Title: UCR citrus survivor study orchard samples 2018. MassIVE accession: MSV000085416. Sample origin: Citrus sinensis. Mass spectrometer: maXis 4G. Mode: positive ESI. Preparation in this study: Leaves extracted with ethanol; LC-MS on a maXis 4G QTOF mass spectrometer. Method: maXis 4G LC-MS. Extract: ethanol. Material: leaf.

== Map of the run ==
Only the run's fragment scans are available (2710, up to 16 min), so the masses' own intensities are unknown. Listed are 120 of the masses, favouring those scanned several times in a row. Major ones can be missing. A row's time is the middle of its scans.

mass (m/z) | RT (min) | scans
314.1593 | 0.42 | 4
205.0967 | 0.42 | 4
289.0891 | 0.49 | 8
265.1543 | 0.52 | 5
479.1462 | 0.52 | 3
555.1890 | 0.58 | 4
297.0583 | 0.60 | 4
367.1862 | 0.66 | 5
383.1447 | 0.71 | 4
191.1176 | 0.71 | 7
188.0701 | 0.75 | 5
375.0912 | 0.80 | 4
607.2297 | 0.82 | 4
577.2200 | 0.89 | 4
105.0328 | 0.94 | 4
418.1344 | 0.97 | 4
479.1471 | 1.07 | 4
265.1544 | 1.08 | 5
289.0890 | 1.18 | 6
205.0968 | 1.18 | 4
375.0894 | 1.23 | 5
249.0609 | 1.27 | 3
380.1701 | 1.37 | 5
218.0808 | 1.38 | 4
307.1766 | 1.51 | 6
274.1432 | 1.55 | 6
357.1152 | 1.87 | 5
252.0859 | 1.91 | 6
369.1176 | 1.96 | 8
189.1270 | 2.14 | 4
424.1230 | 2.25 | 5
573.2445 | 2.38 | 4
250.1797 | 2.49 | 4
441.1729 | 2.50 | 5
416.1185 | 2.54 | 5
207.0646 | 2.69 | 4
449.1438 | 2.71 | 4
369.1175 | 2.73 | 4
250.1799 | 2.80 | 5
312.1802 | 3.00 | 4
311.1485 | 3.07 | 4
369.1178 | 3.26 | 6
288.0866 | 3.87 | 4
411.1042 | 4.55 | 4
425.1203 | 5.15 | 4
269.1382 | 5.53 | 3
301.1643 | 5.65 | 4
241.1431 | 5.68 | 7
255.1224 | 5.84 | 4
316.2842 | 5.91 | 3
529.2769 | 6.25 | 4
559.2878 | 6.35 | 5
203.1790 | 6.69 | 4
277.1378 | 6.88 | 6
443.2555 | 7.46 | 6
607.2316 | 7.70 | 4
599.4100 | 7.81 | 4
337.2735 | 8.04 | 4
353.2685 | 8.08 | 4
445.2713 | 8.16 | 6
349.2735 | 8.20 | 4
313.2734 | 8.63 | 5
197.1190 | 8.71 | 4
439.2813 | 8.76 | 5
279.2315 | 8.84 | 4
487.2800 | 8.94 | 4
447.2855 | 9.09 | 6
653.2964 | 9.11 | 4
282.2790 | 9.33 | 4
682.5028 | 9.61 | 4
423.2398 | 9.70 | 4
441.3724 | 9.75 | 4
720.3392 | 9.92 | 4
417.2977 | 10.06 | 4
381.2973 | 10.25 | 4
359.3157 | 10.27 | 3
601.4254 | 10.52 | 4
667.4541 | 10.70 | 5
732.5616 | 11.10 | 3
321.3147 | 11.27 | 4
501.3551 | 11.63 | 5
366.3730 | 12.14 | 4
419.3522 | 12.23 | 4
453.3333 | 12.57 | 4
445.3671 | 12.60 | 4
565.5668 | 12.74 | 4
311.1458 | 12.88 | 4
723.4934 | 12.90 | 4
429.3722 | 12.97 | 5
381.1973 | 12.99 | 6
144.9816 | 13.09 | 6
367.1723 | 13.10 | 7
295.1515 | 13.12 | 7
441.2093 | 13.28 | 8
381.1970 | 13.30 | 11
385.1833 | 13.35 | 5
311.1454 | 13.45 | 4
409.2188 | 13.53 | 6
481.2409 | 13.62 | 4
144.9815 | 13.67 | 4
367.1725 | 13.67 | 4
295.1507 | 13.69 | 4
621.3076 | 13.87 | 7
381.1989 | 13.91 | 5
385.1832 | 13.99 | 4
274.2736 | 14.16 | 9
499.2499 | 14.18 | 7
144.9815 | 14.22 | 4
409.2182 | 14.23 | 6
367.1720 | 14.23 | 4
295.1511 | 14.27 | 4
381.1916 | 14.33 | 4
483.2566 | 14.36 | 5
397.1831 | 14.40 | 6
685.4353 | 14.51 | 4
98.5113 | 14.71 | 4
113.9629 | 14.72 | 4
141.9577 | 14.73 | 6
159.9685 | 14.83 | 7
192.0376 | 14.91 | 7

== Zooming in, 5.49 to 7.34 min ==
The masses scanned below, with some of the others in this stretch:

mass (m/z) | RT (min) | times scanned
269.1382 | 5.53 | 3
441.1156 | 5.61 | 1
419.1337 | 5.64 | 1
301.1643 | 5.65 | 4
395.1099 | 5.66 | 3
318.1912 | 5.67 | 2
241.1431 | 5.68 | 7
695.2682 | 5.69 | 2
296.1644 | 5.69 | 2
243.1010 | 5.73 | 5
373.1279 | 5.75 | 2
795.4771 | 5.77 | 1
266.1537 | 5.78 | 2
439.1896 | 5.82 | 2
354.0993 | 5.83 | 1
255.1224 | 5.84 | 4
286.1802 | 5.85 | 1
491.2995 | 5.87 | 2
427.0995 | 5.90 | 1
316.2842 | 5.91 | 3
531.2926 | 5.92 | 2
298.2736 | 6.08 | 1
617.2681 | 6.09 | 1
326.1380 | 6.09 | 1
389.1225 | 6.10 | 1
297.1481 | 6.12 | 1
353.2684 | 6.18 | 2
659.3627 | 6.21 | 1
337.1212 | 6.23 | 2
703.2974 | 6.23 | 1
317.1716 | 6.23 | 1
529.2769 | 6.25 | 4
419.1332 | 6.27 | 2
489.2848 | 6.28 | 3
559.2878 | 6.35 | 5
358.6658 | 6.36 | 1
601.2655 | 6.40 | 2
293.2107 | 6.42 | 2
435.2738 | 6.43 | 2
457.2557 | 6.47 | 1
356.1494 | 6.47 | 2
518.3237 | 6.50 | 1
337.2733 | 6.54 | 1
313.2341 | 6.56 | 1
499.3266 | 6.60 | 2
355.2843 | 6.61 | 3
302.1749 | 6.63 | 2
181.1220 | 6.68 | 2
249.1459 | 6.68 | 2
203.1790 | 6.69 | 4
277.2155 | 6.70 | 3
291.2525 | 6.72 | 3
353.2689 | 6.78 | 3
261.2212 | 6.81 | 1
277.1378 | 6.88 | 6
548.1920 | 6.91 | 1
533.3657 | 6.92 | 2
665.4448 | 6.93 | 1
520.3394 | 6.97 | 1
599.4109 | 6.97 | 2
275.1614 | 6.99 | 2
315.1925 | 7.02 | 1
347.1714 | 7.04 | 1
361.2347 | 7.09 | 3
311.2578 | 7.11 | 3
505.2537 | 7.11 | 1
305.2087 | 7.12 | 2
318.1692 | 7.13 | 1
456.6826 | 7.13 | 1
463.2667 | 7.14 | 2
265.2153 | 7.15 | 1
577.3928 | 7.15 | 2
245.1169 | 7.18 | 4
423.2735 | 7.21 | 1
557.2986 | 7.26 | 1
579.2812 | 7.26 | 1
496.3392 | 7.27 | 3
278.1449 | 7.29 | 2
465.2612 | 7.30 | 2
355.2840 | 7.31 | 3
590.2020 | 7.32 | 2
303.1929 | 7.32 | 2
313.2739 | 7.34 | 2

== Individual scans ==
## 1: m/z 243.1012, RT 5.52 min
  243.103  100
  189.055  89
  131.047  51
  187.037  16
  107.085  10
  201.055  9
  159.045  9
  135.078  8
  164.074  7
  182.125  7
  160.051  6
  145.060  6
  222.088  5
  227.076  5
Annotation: Mass differences fit C3H6 to 201.055, C4H8 to 187.037. By mass alone: 107.085 C8H11+. No confident formula. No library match.

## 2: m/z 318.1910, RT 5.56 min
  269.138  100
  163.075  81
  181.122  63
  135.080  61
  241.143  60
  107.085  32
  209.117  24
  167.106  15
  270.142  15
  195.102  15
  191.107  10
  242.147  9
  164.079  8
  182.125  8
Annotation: Ion C15H28NO6+, likely [M+NH4]+ of C15H24O6; structure open. Confidence 0.96.
Peak assignments:
- 107.085: C8H11+
- 135.080: C9H11O+
- 163.075: C10H11O2+
- 167.106: C10H15O2+
- 181.122: C11H17O2+
- 209.117: C12H17O3+
- 241.143: C13H21O4+ (C2H7NO2 lost)
- 269.138: C14H21O5+

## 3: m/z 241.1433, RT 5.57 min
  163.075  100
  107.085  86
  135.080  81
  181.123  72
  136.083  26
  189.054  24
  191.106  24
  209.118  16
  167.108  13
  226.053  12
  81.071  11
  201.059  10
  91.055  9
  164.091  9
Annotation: Ion formula probably C13H21O4+. This scan alone may not settle the call. Confidence 0.76.
Peak assignments:
- 91.055: C7H7+
- 107.085: C8H11+
- 135.080: C9H11O+
- 163.075: C10H11O2+
- 181.123: C11H17O2+ (C2H4O2 lost)
- 191.106: C12H15O2+

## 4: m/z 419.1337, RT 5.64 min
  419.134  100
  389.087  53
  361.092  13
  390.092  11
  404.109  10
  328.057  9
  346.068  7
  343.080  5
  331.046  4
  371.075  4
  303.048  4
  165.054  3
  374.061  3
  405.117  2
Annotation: Tentatively 7-Hydroxy-3,3',4',5,6,8-hexamethoxyflavone, COc1ccc(-c2oc3c(OC)c(O)c(OC)c(OC)c3c(=O)c2OC)cc1OC or a related isomer (C21H22O9, [M+H]+). Confidence 0.53. Class: Flavonoids.
Peak assignments:
- 165.054: C9H9O3+
- 303.048: C15H11O7+
- 328.057: C17H12O7+•
- 343.080: C18H15O7+ (C3H8O2 lost)
- 346.068: C17H14O8+•
- 361.092: C18H17O8+ (C3H6O lost)
- 371.075: C19H15O8+
- 389.087: C19H17O9+ (C2H6 lost)
- 404.109: C20H20O9+•
- 405.117: C20H21O9+ (CH2 lost)
- 419.134: C21H23O9+ precursor

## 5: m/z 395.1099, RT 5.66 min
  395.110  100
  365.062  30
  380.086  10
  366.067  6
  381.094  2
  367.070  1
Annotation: [M+Na]+ of C20H20O7; probably Tangeritin, COc1ccc(-c2cc(=O)c3c(OC)c(OC)c(OC)c(OC)c3o2)cc1 or a near isomer. Confidence 0.77. Class: Flavonoids.
Peak assignments:
- 365.062: C18H14NaO7+ (C2H6 lost)
- 380.086: C19H17NaO7+•
- 381.094: C19H18NaO7+ (CH2 lost)
- 395.110: C20H20NaO7+ precursor
Candidates for C20H20O7 [M+Na]+, with the chance of each:
- Tangeritin, COc1ccc(-c2cc(=O)c3c(OC)c(OC)c(OC)c(OC)c3o2)cc1: 40%
- 5,6,7,8-tetramethoxy-2-(2-methoxyphenyl)chromen-4-one, COc1ccccc1-c1cc(=O)c2c(OC)c(OC)c(OC)c(OC)c2o1: 5%
- Sinensetin, COc1ccc(-c2cc(=O)c3c(OC)c(OC)c(OC)cc3o2)cc1OC: 4%
- not listed: 51%

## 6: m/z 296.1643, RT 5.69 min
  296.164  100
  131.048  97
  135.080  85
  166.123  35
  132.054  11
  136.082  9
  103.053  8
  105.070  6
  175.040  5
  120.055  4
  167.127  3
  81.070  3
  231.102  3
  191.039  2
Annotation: Composition C19H22NO2+; not identified further. Confidence 1.00. Class: Cinnamic acids and derivatives.
Peak assignments:
- 103.053: C8H7+
- 105.070: C8H9+
- 131.048: C9H7O+
- 135.080: C9H11O+
- 296.164: C19H22NO2+ precursor

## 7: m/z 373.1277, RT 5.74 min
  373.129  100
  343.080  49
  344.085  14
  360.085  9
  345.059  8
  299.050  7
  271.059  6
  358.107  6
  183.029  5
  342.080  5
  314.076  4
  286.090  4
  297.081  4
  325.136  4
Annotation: Tentatively Tangeritin, COc1ccc(-c2cc(=O)c3c(OC)c(OC)c(OC)c(OC)c3o2)cc1 or a related isomer (C20H20O7, [M+H]+). Confidence 0.56. Class: Flavonoids.
Peak assignments:
- 183.029: C8H7O5+
- 271.059: C15H11O5+
- 343.080: C18H15O7+ (C2H6 lost)
- 373.129: C20H21O7+ precursor
Candidates for C20H20O7 [M+H]+, with the chance of each:
- Tangeritin, COc1ccc(-c2cc(=O)c3c(OC)c(OC)c(OC)c(OC)c3o2)cc1: 22%
- Sinensetin, COc1ccc(-c2cc(=O)c3c(OC)c(OC)c(OC)cc3o2)cc1OC: 9%
- Auranetin, COc1ccc(-c2oc3c(OC)c(OC)c(OC)cc3c(=O)c2OC)cc1: 5%
- 5,6,7,8-tetramethoxy-2-(3-methoxyphenyl)chromen-4-one, COc1cccc(-c2cc(=O)c3c(OC)c(OC)c(OC)c(OC)c3o2)c1: 4%
- not listed: 60%

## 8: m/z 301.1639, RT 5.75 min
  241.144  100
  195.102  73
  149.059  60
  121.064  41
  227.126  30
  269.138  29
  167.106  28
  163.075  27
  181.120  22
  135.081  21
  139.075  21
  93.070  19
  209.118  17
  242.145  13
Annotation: Appears at about the same time as scan 2, and the two masses fit one molecule, C15H24O6, as [M+NH4]+ there and [M+H]+ here. So this ion is probably C15H25O6+.
Peak assignments:
- 93.070: C7H9+
- 121.064: C8H9O+
- 139.075: C8H11O2+
- 149.059: C9H9O2+
- 163.075: C10H11O2+
- 167.106: C10H15O2+
- 195.102: C11H15O3+
- 227.126: C12H19O4+ (C3H6O2 lost)
- 241.144: C13H21O4+ (C2H4O2 lost)
- 269.138: C14H21O5+ (CH4O lost)

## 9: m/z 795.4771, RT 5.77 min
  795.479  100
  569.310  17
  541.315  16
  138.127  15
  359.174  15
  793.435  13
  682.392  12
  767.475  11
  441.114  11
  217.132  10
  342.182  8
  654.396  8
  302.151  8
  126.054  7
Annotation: CC(C)CC1N=C(O)C(CC(C)C)N=C(O)C(CC(C)C)N=C(O)CN=C(O)CN=C(O)C(Cc2ccccc2)N=C(O)C2CCCN2C(=O)C2CCCN2C1=O or a close isomer (C41H62N8O8, [M+H]+). Confidence 0.94. Class: Carboxylic acids and derivatives.
Peak assignments:
- 126.054: C6H8NO2+
- 138.127: C9H16N+
- 217.132: C13H17N2O+
- 359.174: C23H23N2O2+
- 441.114: C19H17N6O7+
- 569.310: C33H45O8+
- 767.475: C40H63N8O7+ (CO lost)
- 795.479: C41H63N8O8+ precursor

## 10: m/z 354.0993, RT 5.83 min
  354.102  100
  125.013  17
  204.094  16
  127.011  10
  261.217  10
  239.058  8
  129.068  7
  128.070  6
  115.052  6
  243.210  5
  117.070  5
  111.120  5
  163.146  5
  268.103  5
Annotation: By mass alone: 128.070 C6H10NO2+, 117.070 C9H9+. No confident formula. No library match.

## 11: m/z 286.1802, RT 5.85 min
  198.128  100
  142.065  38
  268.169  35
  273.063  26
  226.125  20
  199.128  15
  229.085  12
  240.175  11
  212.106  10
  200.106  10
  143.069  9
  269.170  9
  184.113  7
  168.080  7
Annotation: Composition C18H24NO2+; not identified further. This scan alone may not settle the call. Confidence 0.92.
Peak assignments:
- 142.065: C10H8N+
- 168.080: C12H10N+
- 198.128: C14H16N+ (C4H8O2 lost)
- 200.106: C13H14NO+ (C5H10O lost)
- 212.106: C14H14NO+ (C4H10O lost)
- 240.175: C17H22N+ (CH2O2 lost)
- 268.169: C18H22NO+ (H2O lost)

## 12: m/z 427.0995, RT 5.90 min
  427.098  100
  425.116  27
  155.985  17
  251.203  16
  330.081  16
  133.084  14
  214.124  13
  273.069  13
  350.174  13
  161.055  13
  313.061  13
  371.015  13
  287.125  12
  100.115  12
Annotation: Ion formula probably C20H20NaO9+. This scan alone may not settle the call. Some main peaks are unassigned, so the spectrum may be mixed.

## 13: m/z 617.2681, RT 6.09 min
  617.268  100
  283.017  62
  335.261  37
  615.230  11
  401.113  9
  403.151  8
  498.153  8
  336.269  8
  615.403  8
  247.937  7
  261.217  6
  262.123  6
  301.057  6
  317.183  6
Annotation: Ion formula probably C27H47NaO12P+. Another ion of the same compound would help confirm this.

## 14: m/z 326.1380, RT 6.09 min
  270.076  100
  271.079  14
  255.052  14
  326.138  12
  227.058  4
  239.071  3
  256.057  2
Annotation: Composition C19H20NO4+; not identified further. Confidence 1.00.
Peak assignments:
- 255.052: C14H9NO4+•
- 270.076: C15H12NO4+ (C4H8 lost)
- 326.138: C19H20NO4+ precursor

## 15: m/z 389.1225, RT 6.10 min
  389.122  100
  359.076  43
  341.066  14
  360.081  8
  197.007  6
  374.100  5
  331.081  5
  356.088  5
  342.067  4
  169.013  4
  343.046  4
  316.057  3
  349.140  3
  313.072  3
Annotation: Tentative: 5-Demethylnobiletin (C20H20O8, [M+H]+), c1cc(-c2cc(=O)c3c(O)c(OC)c(OC)c(OC)c3o2)cc(OC)c1OC, or a close isomer. Belongs to Flavonoids.
Peak assignments:
- 169.013: C7H5O5+
- 197.007: C8H5O6+
- 331.081: C17H15O7+ (C3H6O lost)
- 341.066: C18H13O7+
- 356.088: C19H16O7+•
- 359.076: C18H15O8+ (C2H6 lost)
- 374.100: C19H18O8+•
- 389.122: C20H21O8+ precursor

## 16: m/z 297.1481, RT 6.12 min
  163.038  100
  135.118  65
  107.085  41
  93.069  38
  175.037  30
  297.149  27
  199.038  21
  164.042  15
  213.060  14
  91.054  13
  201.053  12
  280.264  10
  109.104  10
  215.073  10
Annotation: Composition C19H21O3+; not identified further. Confidence 1.00. Class: Prenol lipids.
Peak assignments:
- 91.054: C7H7+
- 93.069: C7H9+
- 107.085: C8H11+
- 163.038: C9H7O3+
- 175.037: C10H7O3+
- 199.038: C12H7O3+ (C7H14 lost)
- 201.053: C12H9O3+ (C7H12 lost)
- 297.149: C19H21O3+ precursor

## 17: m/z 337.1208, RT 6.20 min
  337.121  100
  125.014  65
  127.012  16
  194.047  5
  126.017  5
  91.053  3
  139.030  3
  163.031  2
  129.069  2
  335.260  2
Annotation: Fenbuconazole, C19H17ClN4, [M+H]+, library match (level 2). SMILES N#CC(CCc1ccc(Cl)cc1)(Cn1cncn1)c1ccccc1. Belongs to Linear 1,3-diarylpropanoids.
Peak assignments:
- 91.053: C7H7+ benzyl/tropylium
- 125.014: C7H6Cl+ chlorobenzyl
- 129.069: C10H9+
- 139.030: C8H8Cl+
- 163.031: C10H8Cl+
- 194.047: C9H9ClN3+
- 337.121: C19H18ClN4+ precursor

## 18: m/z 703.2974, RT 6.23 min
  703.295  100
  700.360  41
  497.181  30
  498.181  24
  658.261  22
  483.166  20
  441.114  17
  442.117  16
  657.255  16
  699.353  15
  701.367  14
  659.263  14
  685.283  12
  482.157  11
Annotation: Mass differences fit H2O to 685.283, C2H6O to 657.255. No confident formula. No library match.

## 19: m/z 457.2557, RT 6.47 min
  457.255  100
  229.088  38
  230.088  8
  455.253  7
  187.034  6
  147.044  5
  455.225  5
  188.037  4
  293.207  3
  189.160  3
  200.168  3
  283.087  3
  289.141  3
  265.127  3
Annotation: Ion formula probably C25H38NaO6+. This scan alone may not settle the call.

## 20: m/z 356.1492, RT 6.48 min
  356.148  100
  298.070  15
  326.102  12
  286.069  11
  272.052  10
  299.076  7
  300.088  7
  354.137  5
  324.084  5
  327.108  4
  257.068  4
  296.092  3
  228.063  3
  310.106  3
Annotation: Ion C20H22NO5+, likely [M+H]+ of C20H21NO5; structure open. Confidence 0.95. Class: Quinolines and derivatives.
Peak assignments:
- 228.063: C13H10NO3+
- 257.068: C14H11NO4+•
- 286.069: C15H12NO5+ (C5H10 lost)
- 296.092: C17H14NO4+ (C3H8O lost)
- 298.070: C16H12NO5+ (C4H10 lost)
- 310.106: C18H16NO4+ (C2H6O lost)
- 326.102: C18H16NO5+ (C2H6 lost)
- 327.108: C18H17NO5+•
- 356.148: C20H22NO5+ precursor

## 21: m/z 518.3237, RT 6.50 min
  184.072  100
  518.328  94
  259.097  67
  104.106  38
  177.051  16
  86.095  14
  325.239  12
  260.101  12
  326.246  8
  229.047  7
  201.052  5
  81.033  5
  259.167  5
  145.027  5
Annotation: lysophosphatidylcholine; LPC 18:3; C26H48NO7P; [M+H]+.
Peak assignments:
- 81.033: C5H5O+
- 104.106: C5H14NO+
- 145.027: C9H5O2+
- 184.072: C5H15NO4P+
- 201.052: C5H14O6P+
- 229.047: C6H14O7P+
- 259.097: C15H15O4+
- 259.167: C17H23O2+
- 326.246: C15H37NO4P+
- 518.328: C26H49NO7P+ precursor

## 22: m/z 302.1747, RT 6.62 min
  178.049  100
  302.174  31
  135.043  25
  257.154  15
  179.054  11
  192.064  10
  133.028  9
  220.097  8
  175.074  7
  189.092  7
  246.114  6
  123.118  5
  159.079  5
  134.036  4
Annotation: Ion C18H24NO3+, likely [M+H]+ of C18H23NO3; structure open. Confidence 0.98. Class: Prenol lipids.
Peak assignments:
- 133.028: C8H5O2+
- 135.043: C8H7O2+
- 159.079: C11H11O+
- 175.074: C11H11O2+
- 178.049: C9H8NO3+
- 192.064: C10H10NO3+
- 257.154: C17H21O2+ (CH3NO lost)
- 302.174: C18H24NO3+ precursor

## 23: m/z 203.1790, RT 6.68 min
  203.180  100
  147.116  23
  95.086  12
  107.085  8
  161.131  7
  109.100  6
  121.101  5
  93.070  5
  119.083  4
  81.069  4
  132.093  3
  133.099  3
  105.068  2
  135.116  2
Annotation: Composition C15H23+; not identified further. Confidence 1.00.
Peak assignments:
- 81.069: C6H9+
- 93.070: C7H9+
- 95.086: C7H11+
- 107.085: C8H11+ (C7H12 lost)
- 121.101: C9H13+ (C6H10 lost)
- 132.093: C10H12+•
- 135.116: C10H15+ (C5H8 lost)
- 147.116: C11H15+ (C4H8 lost)
- 161.131: C12H17+ (C3H6 lost)
- 203.180: C15H23+ precursor

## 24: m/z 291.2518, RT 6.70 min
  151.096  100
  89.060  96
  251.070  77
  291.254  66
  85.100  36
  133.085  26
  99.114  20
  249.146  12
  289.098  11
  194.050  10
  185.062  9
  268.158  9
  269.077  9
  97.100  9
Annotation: Ion C16H35O4+, likely [M+H]+ of C16H34O4; structure open. Confidence 0.93. Class: Organooxygen compounds.
Peak assignments:
- 85.100: C6H13+
- 97.100: C7H13+
- 151.096: C6H15O4+
- 291.254: C16H35O4+ precursor
Candidates for C16H34O4 [M+H]+, with the chance of each:
- 2-[2-(2-decoxyethoxy)ethoxy]ethanol, CCCCCCCCCCOCCOCCOCCO: 15%
- not listed: 85%

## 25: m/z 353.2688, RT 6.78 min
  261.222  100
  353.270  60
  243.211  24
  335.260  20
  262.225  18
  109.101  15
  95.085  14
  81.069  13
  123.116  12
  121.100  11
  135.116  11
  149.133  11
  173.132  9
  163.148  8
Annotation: Ion C21H37O4+, likely [M+H]+ of C21H36O4; structure open. Confidence 1.00. Class: Fatty Acyls.
Peak assignments:
- 81.069: C6H9+
- 95.085: C7H11+
- 109.101: C8H13+
- 121.100: C9H13+
- 123.116: C9H15+
- 135.116: C10H15+
- 149.133: C11H17+
- 163.148: C12H19+
- 173.132: C13H17+
- 261.222: C18H29O+ (C3H8O3 lost)
- 353.270: C21H37O4+ precursor

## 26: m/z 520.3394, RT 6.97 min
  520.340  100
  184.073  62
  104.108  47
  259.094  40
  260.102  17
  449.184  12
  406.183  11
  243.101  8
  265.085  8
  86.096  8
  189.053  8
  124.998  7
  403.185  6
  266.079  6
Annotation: A weak lead: LPC 18:2, C26H50NO7P, [M+H]+. Confidence 0.59.
Peak assignments:
- 86.096: C5H12N+
- 124.998: C2H6O4P+
- 184.073: C5H15NO4P+
- 189.053: C11H9O3+
- 243.101: C15H15O3+
- 520.340: C26H51NO7P+ precursor

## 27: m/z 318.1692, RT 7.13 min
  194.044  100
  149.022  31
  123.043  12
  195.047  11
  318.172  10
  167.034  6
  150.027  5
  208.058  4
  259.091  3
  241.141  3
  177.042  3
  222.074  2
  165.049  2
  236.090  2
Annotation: Composition C18H24NO4+; not identified further. Confidence 1.00.
Peak assignments:
- 123.043: C7H7O2+
- 149.022: C8H5O3+
- 167.034: C8H7O4+
- 194.044: C9H8NO4+
- 318.172: C18H24NO4+ precursor

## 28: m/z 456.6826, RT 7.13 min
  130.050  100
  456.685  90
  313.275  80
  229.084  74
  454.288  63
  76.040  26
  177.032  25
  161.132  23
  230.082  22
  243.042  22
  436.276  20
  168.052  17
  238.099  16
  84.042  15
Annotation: By mass alone: 161.132 C12H17+, 76.040 C2H6NO2+. No confident formula. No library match.

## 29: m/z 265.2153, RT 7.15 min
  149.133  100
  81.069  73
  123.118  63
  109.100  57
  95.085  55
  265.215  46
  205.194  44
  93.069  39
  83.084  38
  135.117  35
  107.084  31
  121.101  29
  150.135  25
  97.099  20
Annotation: Composition C17H29O2+; not identified further. Confidence 1.00.
Peak assignments:
- 81.069: C6H9+
- 83.084: C6H11+
- 93.069: C7H9+
- 95.085: C7H11+
- 107.084: C8H11+
- 109.100: C8H13+
- 121.101: C9H13+
- 135.117: C10H15+
- 149.133: C11H17+
- 205.194: C15H25+ (C2H4O2 lost)
- 265.215: C17H29O2+ precursor

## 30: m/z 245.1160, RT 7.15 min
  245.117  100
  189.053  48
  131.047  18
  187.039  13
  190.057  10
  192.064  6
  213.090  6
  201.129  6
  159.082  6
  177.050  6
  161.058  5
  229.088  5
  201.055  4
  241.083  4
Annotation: Tentatively Osthole, COc1ccc2ccc(=O)oc2c1CC=C(C)C or a related isomer (C15H16O3, [M+H]+). Confidence 0.56. Class: Coumarins and derivatives.
Peak assignments:
- 161.058: C10H9O2+ (C5H8O lost)
- 187.039: C11H7O3+ (C4H10 lost)
- 189.053: C11H9O3+ (C4H8 lost)
- 201.055: C12H9O3+ (C3H8 lost)
- 213.090: C14H13O2+ (CH4O lost)
- 245.117: C15H17O3+ precursor
Candidates for C15H16O3 [M+H]+, with the chance of each:
- Osthole, COc1ccc2ccc(=O)oc2c1CC=C(C)C: 35%
- 7-methoxy-8-pent-2-enylchromen-2-one, CCC=CCc1c(OC)ccc2ccc(=O)oc12: 5%
- 7-methoxy-8-(3-methylbut-3-enyl)chromen-2-one, C=C(C)CCc1c(OC)ccc2ccc(=O)oc12: 4%
- not listed: 56%

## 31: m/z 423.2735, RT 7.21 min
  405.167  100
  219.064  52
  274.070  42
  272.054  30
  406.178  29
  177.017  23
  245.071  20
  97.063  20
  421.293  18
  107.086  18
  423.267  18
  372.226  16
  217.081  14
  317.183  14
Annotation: Ion formula probably C24H39O6+. This scan alone may not settle the call. Some main peaks are unassigned, so the spectrum may be mixed.

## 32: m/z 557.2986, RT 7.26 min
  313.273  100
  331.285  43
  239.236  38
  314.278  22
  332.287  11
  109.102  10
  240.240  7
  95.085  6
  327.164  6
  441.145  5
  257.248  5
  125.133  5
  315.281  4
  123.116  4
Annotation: Ion C25H49O11S+, likely [M+H]+ of C25H48O11S; structure open. Confidence 0.97. Class: Glycerolipids.
Peak assignments:
- 95.085: C7H11+
- 125.133: C9H17+
- 239.236: C16H31O+
- 313.273: C19H37O3+
- 327.164: C13H27O9+

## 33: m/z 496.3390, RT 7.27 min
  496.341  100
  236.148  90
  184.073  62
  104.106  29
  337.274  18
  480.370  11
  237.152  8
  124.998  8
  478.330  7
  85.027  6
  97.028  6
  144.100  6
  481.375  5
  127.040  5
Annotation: Level 3: LPC 16:0 | C24H50NO7P | [M+H]+. Branching and the place of the chain on the backbone are not determined.
Peak assignments:
- 97.028: C5H5O2+
- 104.106: C5H14NO+
- 184.073: C5H15NO4P+
- 337.274: C21H37O3+
- 496.341: C24H51NO7P+ precursor

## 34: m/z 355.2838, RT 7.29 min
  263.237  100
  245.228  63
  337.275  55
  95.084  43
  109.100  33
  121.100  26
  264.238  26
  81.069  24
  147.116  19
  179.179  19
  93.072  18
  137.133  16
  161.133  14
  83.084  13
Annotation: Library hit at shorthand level: MG 18:2 | C21H38O4 | [M+H]+. (monoacylglycerol).
Peak assignments:
- 81.069: C6H9+
- 83.084: C6H11+
- 109.100: C8H13+
- 121.100: C9H13+
- 137.133: C10H17+
- 147.116: C11H15+
- 161.133: C12H17+
- 179.179: C13H23+
- 263.237: C18H31O+ (C3H8O3 lost)

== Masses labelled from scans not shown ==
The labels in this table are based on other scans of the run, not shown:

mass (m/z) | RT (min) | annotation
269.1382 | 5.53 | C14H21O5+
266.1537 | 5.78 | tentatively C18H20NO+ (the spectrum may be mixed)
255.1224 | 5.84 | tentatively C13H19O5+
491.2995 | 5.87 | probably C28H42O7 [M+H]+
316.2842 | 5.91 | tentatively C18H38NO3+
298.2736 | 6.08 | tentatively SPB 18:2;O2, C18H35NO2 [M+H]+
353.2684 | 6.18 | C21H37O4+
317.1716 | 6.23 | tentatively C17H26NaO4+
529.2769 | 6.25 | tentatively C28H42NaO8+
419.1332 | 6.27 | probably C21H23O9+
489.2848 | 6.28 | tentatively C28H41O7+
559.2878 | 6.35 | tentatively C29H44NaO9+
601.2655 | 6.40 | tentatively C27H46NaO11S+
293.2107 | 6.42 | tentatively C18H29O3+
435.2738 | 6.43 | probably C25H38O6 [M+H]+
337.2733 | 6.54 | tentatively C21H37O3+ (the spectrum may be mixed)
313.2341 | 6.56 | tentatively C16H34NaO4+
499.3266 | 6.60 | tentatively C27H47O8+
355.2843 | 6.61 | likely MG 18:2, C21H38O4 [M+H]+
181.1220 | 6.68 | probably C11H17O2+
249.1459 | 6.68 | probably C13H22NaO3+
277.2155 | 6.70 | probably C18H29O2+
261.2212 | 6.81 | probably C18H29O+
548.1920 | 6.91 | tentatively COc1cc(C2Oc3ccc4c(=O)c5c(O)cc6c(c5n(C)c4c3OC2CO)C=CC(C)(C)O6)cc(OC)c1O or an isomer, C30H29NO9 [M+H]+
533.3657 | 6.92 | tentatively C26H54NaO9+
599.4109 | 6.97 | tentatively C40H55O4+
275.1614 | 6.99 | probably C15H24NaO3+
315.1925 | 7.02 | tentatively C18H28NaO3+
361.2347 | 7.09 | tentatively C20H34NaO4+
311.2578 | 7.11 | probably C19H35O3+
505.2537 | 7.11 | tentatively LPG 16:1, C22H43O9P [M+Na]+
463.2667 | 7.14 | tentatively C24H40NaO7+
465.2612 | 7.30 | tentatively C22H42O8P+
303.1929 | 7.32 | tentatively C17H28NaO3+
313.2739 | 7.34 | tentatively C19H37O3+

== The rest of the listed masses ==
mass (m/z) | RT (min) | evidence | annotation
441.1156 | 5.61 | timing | probably [M+Na]+ of the molecule that gives 419.1337 (tentatively 7-Hydroxy-3,3',4',5,6,8-hexamethoxyflavone or an isomer)
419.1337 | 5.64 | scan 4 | tentatively 7-Hydroxy-3,3',4',5,6,8-hexamethoxyflavone or an isomer, C21H22O9 [M+H]+
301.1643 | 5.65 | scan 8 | probably C15H24O6 [M+H]+
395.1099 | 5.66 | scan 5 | likely Tangeritin or an isomer, C20H20O7 [M+Na]+
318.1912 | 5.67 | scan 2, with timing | probably [M+NH4]+ of the molecule that gives 301.1643 (C15H24O6)
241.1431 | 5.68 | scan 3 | tentatively C13H21O4+
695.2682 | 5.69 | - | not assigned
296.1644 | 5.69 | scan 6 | C19H22NO2+
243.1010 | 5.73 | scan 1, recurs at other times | not assigned (perhaps background, or a peak's tail)
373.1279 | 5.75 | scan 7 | tentatively Tangeritin or an isomer, C20H20O7 [M+H]+
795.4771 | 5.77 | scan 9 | CC(C)CC1N=C(O)C(CC(C)C)N=C(O)C(CC(C)C)N=C(O)CN=C(O)CN=C(O)C(Cc2ccccc2)N=C(O)C2CCCN2C(=O)C2CCCN2C1=O or an isomer, C41H62N8O8 [M+H]+
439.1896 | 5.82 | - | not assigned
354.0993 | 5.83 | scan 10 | not assigned
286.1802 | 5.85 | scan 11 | probably C18H24NO2+
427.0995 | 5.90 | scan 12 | tentatively C20H20NaO9+ (the spectrum may be mixed)
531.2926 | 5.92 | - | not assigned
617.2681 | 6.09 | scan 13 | tentatively C27H47NaO12P+
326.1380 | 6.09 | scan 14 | C19H20NO4+
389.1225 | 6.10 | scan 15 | tentatively 5-Demethylnobiletin or an isomer, C20H20O8 [M+H]+
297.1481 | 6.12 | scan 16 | C19H21O3+
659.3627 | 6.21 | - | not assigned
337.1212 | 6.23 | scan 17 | putatively Fenbuconazole, C19H17ClN4 [M+H]+
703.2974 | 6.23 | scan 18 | not assigned
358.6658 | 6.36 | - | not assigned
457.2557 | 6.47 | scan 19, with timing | probably [M+Na]+ of the molecule that gives 435.2738 (C25H38O6)
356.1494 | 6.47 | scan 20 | probably C20H21NO5 [M+H]+
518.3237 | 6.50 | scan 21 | LPC 18:3, C26H48NO7P [M+H]+
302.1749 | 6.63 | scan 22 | probably C18H23NO3 [M+H]+
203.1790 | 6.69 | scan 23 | C15H23+
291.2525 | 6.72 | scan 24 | probably C16H34O4 [M+H]+
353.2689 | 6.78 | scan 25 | probably C21H36O4 [M+H]+
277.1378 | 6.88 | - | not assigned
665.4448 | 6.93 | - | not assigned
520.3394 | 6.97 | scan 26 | tentatively LPC 18:2, C26H50NO7P [M+H]+
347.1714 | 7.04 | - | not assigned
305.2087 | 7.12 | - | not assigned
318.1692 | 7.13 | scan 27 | C18H24NO4+
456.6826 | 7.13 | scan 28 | not assigned
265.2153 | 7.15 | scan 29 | C17H29O2+
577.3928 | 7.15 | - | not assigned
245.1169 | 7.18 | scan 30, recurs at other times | tentatively Osthole or an isomer, C15H16O3 [M+H]+ (perhaps background, or a peak's tail)
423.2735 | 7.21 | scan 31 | tentatively C24H39O6+ (the spectrum may be mixed)
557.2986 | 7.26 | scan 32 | probably C25H48O11S [M+H]+
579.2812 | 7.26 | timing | probably [M+Na]+ of the molecule that gives 557.2986 (C25H48O11S)
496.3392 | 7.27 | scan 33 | LPC 16:0, C24H50NO7P [M+H]+
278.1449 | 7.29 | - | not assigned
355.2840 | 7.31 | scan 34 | putatively MG 18:2, C21H38O4 [M+H]+
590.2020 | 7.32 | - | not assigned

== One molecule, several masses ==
- At 5.64 min, 2 masses probably come from one molecule, tentatively 7-Hydroxy-3,3',4',5,6,8-hexamethoxyflavone or an isomer (C21H22O9): 419.1337 [M+H]+ and 441.1156 [M+Na]+.
- At 5.65 min, 2 masses probably come from one molecule, C15H24O6: 301.1643 [M+H]+ and 318.1912 [M+NH4]+.
- At 6.43 min, 2 masses probably come from one molecule, C25H38O6: 435.2738 [M+H]+ and 457.2557 [M+Na]+.
- At 7.26 min, 2 masses probably come from one molecule, C25H48O11S: 557.2986 [M+H]+ and 579.2812 [M+Na]+.